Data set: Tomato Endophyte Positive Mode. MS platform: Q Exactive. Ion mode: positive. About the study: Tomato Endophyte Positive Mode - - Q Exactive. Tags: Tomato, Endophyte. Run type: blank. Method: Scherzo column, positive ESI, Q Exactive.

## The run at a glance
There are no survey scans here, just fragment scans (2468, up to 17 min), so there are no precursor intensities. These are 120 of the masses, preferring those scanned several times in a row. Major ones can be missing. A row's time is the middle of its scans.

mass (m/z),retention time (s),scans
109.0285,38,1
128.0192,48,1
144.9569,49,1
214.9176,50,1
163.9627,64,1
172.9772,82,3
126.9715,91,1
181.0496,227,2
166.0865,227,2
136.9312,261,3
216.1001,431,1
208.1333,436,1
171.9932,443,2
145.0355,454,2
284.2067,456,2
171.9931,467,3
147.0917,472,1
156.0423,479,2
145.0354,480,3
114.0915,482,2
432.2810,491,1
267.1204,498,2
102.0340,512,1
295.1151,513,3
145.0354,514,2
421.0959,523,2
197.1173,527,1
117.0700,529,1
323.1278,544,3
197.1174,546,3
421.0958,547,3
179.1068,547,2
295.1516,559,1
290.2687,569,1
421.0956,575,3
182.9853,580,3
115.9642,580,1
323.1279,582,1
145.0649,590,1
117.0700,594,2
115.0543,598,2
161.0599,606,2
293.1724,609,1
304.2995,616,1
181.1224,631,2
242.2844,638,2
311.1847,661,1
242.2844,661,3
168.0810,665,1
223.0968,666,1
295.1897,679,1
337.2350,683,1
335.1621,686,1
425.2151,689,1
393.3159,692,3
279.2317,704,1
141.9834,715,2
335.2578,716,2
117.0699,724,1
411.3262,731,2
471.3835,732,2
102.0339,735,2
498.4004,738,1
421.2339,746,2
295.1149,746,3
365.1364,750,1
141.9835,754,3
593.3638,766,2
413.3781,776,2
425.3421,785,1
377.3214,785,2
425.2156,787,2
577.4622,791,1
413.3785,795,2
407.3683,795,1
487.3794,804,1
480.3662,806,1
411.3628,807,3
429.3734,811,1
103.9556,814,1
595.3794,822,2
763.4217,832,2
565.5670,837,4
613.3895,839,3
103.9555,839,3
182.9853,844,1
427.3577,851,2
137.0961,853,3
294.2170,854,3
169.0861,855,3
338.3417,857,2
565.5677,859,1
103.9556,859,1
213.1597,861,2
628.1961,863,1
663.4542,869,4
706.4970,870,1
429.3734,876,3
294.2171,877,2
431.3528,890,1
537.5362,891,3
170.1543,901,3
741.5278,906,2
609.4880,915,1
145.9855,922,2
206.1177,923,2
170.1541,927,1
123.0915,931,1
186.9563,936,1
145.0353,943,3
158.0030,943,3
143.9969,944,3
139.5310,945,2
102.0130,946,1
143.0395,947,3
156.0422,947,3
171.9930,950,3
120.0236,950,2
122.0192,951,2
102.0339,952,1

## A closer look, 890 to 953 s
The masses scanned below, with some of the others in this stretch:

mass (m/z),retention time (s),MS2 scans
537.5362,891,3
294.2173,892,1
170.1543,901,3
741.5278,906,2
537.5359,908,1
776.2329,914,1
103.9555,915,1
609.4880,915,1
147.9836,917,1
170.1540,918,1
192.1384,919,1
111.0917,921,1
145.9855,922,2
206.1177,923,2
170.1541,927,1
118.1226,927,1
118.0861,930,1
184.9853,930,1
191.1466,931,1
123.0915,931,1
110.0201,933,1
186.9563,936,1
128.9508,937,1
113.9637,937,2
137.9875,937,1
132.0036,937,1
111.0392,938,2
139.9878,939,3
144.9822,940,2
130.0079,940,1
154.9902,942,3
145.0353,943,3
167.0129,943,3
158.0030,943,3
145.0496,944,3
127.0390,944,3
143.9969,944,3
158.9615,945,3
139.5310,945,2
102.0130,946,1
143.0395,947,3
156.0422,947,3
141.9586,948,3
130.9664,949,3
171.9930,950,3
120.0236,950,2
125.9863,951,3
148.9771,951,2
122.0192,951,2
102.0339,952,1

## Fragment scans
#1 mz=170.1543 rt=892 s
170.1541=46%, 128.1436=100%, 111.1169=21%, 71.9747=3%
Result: Ion C10H20NO+, likely [M+H]+ of C10H19NO; structure open.
Peak formulas, by exact mass:
  111.1169: C8H15+ (loss of C2H5NO)
  128.1436: C8H18N+ (loss of C2H2O)
  170.1541: precursor
Chance of each structure for C10H19NO [M+H]+:
  1-(azonan-1-yl)ethanone, CC(=O)N1CCCCCCCC1, p=37%
  something else, p=63%

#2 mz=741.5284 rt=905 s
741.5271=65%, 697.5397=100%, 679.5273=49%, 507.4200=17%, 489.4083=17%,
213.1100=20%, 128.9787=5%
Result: Losses from the precursor: CO2 to 697.5397. Candidate ion formulas, none certain: C43H74NaO8+ 0.23.

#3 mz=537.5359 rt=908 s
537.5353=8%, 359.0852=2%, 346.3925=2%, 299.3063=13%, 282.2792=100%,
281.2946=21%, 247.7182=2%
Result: [M+H]+ of C34H68N2O2; probably N-[2-(hexadecanoylamino)ethyl]hexadecanamide, CCCCCCCCCCCCCCCC(=O)NCCNC(=O)CCCCCCCCCCCCCCC or a near isomer. Likely class: Fatty Acyls.
Peak formulas, by exact mass:
  281.2946: C18H37N2+
  282.2792: C18H36NO+
  299.3063: C18H39N2O+
  537.5353: precursor

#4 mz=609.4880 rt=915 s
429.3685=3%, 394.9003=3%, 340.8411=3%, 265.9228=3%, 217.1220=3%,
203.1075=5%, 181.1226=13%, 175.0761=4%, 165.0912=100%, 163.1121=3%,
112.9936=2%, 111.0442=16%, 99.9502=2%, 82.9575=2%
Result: Ion formula C40H65O4+; adduct and structure open.
Peak formulas, by exact mass:
  111.0442: C6H7O2+
  165.0912: C10H13O2+
  181.1226: C11H17O2+
  203.1075: C13H15O2+

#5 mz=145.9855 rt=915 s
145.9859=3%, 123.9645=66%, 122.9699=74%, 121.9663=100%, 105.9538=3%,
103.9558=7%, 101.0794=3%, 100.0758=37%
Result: Reads as inorganic or metal-containing ion.

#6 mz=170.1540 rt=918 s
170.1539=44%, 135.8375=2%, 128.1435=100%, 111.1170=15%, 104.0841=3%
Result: Ion C10H20NO+, likely [M+H]+ of C10H19NO; structure open.
Peak formulas, by exact mass:
  111.1170: C8H15+ (loss of C2H5NO)
  128.1435: C8H18N+ (loss of C2H2O)
  170.1539: precursor

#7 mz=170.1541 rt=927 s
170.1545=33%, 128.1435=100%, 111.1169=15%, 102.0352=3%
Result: Ion C10H20NO+, likely [M+H]+ of C10H19NO; structure open.
Peak formulas, by exact mass:
  111.1169: C8H15+ (loss of C2H5NO)
  128.1435: C8H18N+ (loss of C2H2O)
  170.1545: precursor

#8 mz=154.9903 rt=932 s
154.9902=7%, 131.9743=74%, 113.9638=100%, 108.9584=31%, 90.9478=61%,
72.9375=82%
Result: Reads as inorganic or metal-containing ion.

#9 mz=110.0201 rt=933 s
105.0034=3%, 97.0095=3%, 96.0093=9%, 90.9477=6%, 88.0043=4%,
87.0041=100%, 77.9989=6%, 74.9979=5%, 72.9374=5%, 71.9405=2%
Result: Reads as inorganic or metal-containing ion.

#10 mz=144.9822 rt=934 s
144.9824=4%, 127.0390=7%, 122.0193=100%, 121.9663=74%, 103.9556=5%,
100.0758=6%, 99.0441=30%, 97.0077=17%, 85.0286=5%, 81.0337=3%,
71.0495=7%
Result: Reads as inorganic or metal-containing ion. A better scan would help confirm this.

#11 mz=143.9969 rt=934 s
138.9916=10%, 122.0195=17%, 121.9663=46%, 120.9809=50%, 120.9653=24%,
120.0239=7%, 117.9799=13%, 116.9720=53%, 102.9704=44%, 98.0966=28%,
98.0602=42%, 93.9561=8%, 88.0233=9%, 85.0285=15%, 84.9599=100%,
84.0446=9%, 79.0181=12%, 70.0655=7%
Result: Reads as inorganic or metal-containing ion. A better scan would help confirm this.

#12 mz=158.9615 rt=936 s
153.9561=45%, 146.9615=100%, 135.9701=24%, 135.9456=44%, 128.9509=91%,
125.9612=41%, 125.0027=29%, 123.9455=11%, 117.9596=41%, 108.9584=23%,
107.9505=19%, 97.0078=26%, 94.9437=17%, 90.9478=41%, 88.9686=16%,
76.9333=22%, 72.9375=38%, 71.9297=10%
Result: Reads as salt cluster ion.

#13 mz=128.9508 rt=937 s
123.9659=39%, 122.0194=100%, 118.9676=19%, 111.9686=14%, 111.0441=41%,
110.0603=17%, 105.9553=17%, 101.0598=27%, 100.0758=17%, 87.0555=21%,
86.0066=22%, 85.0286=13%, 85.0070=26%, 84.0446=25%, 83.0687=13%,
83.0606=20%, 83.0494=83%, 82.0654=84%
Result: No annotation.

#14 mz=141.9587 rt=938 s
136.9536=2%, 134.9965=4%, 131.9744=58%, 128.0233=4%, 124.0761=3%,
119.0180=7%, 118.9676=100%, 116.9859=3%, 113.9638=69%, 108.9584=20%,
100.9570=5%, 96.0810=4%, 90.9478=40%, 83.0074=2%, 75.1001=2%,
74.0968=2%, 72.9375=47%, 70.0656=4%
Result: Reads as inorganic or metal-containing ion.

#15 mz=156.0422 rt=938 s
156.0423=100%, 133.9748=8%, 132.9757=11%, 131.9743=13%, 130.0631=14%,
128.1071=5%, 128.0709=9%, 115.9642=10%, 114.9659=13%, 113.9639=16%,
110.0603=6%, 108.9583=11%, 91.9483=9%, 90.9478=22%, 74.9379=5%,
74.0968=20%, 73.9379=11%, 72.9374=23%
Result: Reads as inorganic or metal-containing ion. A better scan would help confirm this.

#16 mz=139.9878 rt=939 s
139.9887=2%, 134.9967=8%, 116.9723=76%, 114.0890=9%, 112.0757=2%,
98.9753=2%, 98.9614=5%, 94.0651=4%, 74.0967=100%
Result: Reads as inorganic or metal-containing ion. A better scan would help confirm this.

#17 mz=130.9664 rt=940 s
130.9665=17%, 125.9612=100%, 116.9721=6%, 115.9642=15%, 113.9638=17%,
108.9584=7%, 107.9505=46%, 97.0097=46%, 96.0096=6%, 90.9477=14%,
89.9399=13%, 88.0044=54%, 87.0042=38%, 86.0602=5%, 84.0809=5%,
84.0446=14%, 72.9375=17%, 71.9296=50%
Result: Probably not a sample metabolite as such: iron adduct ion, FeC2H5NO2+.

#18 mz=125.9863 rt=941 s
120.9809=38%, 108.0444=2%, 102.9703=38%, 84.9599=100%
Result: Probably not a sample metabolite as such: calcium adduct ion, CaC3H4NO2+.

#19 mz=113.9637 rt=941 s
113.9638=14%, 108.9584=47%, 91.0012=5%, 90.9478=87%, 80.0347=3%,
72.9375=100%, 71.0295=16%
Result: Probably not a sample metabolite as such: iron adduct ion, FeC2H4NO+.

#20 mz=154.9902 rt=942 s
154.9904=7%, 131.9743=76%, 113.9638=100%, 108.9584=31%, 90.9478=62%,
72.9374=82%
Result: Reads as inorganic or metal-containing ion.

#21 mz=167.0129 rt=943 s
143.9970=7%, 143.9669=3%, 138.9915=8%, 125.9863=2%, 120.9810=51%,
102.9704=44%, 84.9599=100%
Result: Reads as inorganic or metal-containing ion.

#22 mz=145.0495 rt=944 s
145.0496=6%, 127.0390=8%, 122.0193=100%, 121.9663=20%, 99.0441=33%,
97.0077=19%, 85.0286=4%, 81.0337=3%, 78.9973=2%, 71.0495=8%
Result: Ion formula C6H9O4+; adduct and structure open. Some main peaks are unassigned, so the spectrum may be mixed.

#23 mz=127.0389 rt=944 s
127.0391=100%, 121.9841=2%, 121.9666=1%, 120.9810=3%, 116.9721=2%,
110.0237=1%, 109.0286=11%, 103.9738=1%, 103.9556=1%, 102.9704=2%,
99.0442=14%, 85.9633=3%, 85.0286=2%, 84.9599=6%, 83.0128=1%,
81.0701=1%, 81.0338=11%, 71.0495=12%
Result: Ion formula C6H7O3+; adduct and structure open. A better scan would help confirm this.
Peak formulas, by exact mass:
  71.0495: C4H7O+ (loss of C2O2)
  81.0338: C5H5O+ (loss of CH2O2)
  83.0128: C4H3O2+ (loss of C2H4O)
  85.0286: C4H5O2+ (loss of C2H2O)
  99.0442: C5H7O2+ (loss of CO)
  109.0286: C6H5O2+ (loss of H2O)
  127.0391: precursor

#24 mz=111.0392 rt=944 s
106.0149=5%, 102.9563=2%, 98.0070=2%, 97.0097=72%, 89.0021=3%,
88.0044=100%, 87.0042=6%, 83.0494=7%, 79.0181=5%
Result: Unknown.

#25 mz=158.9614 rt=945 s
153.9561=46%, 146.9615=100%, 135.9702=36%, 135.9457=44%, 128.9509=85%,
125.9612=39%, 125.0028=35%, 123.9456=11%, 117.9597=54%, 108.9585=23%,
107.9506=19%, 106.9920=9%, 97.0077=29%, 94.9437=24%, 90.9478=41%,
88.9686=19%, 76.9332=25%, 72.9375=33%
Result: Reads as salt cluster ion.

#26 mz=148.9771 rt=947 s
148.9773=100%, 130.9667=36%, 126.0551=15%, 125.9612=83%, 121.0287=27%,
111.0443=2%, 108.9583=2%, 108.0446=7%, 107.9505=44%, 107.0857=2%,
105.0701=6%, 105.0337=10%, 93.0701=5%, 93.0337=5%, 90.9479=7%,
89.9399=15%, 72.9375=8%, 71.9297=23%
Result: Probably not a sample metabolite as such: iron adduct ion, FeC2H7NO3+.

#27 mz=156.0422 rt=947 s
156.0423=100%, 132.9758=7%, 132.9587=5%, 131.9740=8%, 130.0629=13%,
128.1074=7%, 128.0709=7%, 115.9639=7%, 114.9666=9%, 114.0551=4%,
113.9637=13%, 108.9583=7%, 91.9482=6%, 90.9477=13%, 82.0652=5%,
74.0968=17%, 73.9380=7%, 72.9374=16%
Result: Reads as inorganic or metal-containing ion. A better scan would help confirm this.

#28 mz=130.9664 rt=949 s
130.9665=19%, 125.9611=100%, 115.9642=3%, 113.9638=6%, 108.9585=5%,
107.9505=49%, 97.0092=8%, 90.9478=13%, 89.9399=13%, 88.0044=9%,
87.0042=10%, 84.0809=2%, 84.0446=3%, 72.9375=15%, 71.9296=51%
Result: Reads as inorganic or metal-containing ion.

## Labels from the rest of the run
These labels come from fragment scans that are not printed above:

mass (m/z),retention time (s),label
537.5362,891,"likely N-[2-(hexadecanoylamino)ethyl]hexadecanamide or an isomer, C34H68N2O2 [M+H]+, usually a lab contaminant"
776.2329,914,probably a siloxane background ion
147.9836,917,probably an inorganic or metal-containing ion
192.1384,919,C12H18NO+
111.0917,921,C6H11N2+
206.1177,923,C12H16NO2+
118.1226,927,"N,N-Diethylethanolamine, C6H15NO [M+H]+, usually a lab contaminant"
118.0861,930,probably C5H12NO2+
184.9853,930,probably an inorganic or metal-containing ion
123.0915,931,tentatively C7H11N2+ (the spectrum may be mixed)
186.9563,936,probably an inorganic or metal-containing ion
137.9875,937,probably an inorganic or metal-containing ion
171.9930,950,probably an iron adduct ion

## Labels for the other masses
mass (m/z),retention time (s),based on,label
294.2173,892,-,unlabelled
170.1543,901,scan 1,probably C10H19NO [M+H]+
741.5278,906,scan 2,unlabelled
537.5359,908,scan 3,"likely N-[2-(hexadecanoylamino)ethyl]hexadecanamide or an isomer, C34H68N2O2 [M+H]+, usually a lab contaminant"
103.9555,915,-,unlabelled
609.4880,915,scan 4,C40H65O4+
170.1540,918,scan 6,probably C10H19NO [M+H]+
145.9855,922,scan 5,probably an inorganic or metal-containing ion
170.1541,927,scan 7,probably C10H19NO [M+H]+
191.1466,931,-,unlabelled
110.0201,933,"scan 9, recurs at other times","probably an inorganic or metal-containing ion (perhaps background, or a peak's tail)"
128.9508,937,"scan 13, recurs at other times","unlabelled (perhaps background, or a peak's tail)"
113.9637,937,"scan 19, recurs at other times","probably an iron adduct ion (perhaps background, or a peak's tail)"
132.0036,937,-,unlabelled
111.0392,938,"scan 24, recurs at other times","unlabelled (perhaps background, or a peak's tail)"
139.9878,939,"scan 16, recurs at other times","probably an inorganic or metal-containing ion (perhaps background, or a peak's tail)"
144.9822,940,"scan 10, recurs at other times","probably an inorganic or metal-containing ion (perhaps background, or a peak's tail)"
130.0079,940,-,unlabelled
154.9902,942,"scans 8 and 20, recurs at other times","probably an inorganic or metal-containing ion (perhaps background, or a peak's tail)"
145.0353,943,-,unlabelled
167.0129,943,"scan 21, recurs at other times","probably an inorganic or metal-containing ion (perhaps background, or a peak's tail)"
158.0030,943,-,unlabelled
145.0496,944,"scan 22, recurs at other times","probably C6H9O4+ (the spectrum may be mixed) (perhaps background, or a peak's tail)"
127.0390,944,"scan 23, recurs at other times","probably C6H7O3+ (perhaps background, or a peak's tail)"
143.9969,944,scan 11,probably an inorganic or metal-containing ion
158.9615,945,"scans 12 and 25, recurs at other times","probably a salt cluster ion (perhaps background, or a peak's tail)"
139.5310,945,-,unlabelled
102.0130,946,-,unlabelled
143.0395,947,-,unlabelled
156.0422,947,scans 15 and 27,probably an inorganic or metal-containing ion
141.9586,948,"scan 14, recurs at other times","probably an inorganic or metal-containing ion (perhaps background, or a peak's tail)"
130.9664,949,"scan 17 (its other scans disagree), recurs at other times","probably an iron adduct ion (perhaps background, or a peak's tail)"
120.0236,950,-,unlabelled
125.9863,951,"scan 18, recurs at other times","probably a calcium adduct ion (perhaps background, or a peak's tail)"
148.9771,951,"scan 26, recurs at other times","probably an iron adduct ion (perhaps background, or a peak's tail)"
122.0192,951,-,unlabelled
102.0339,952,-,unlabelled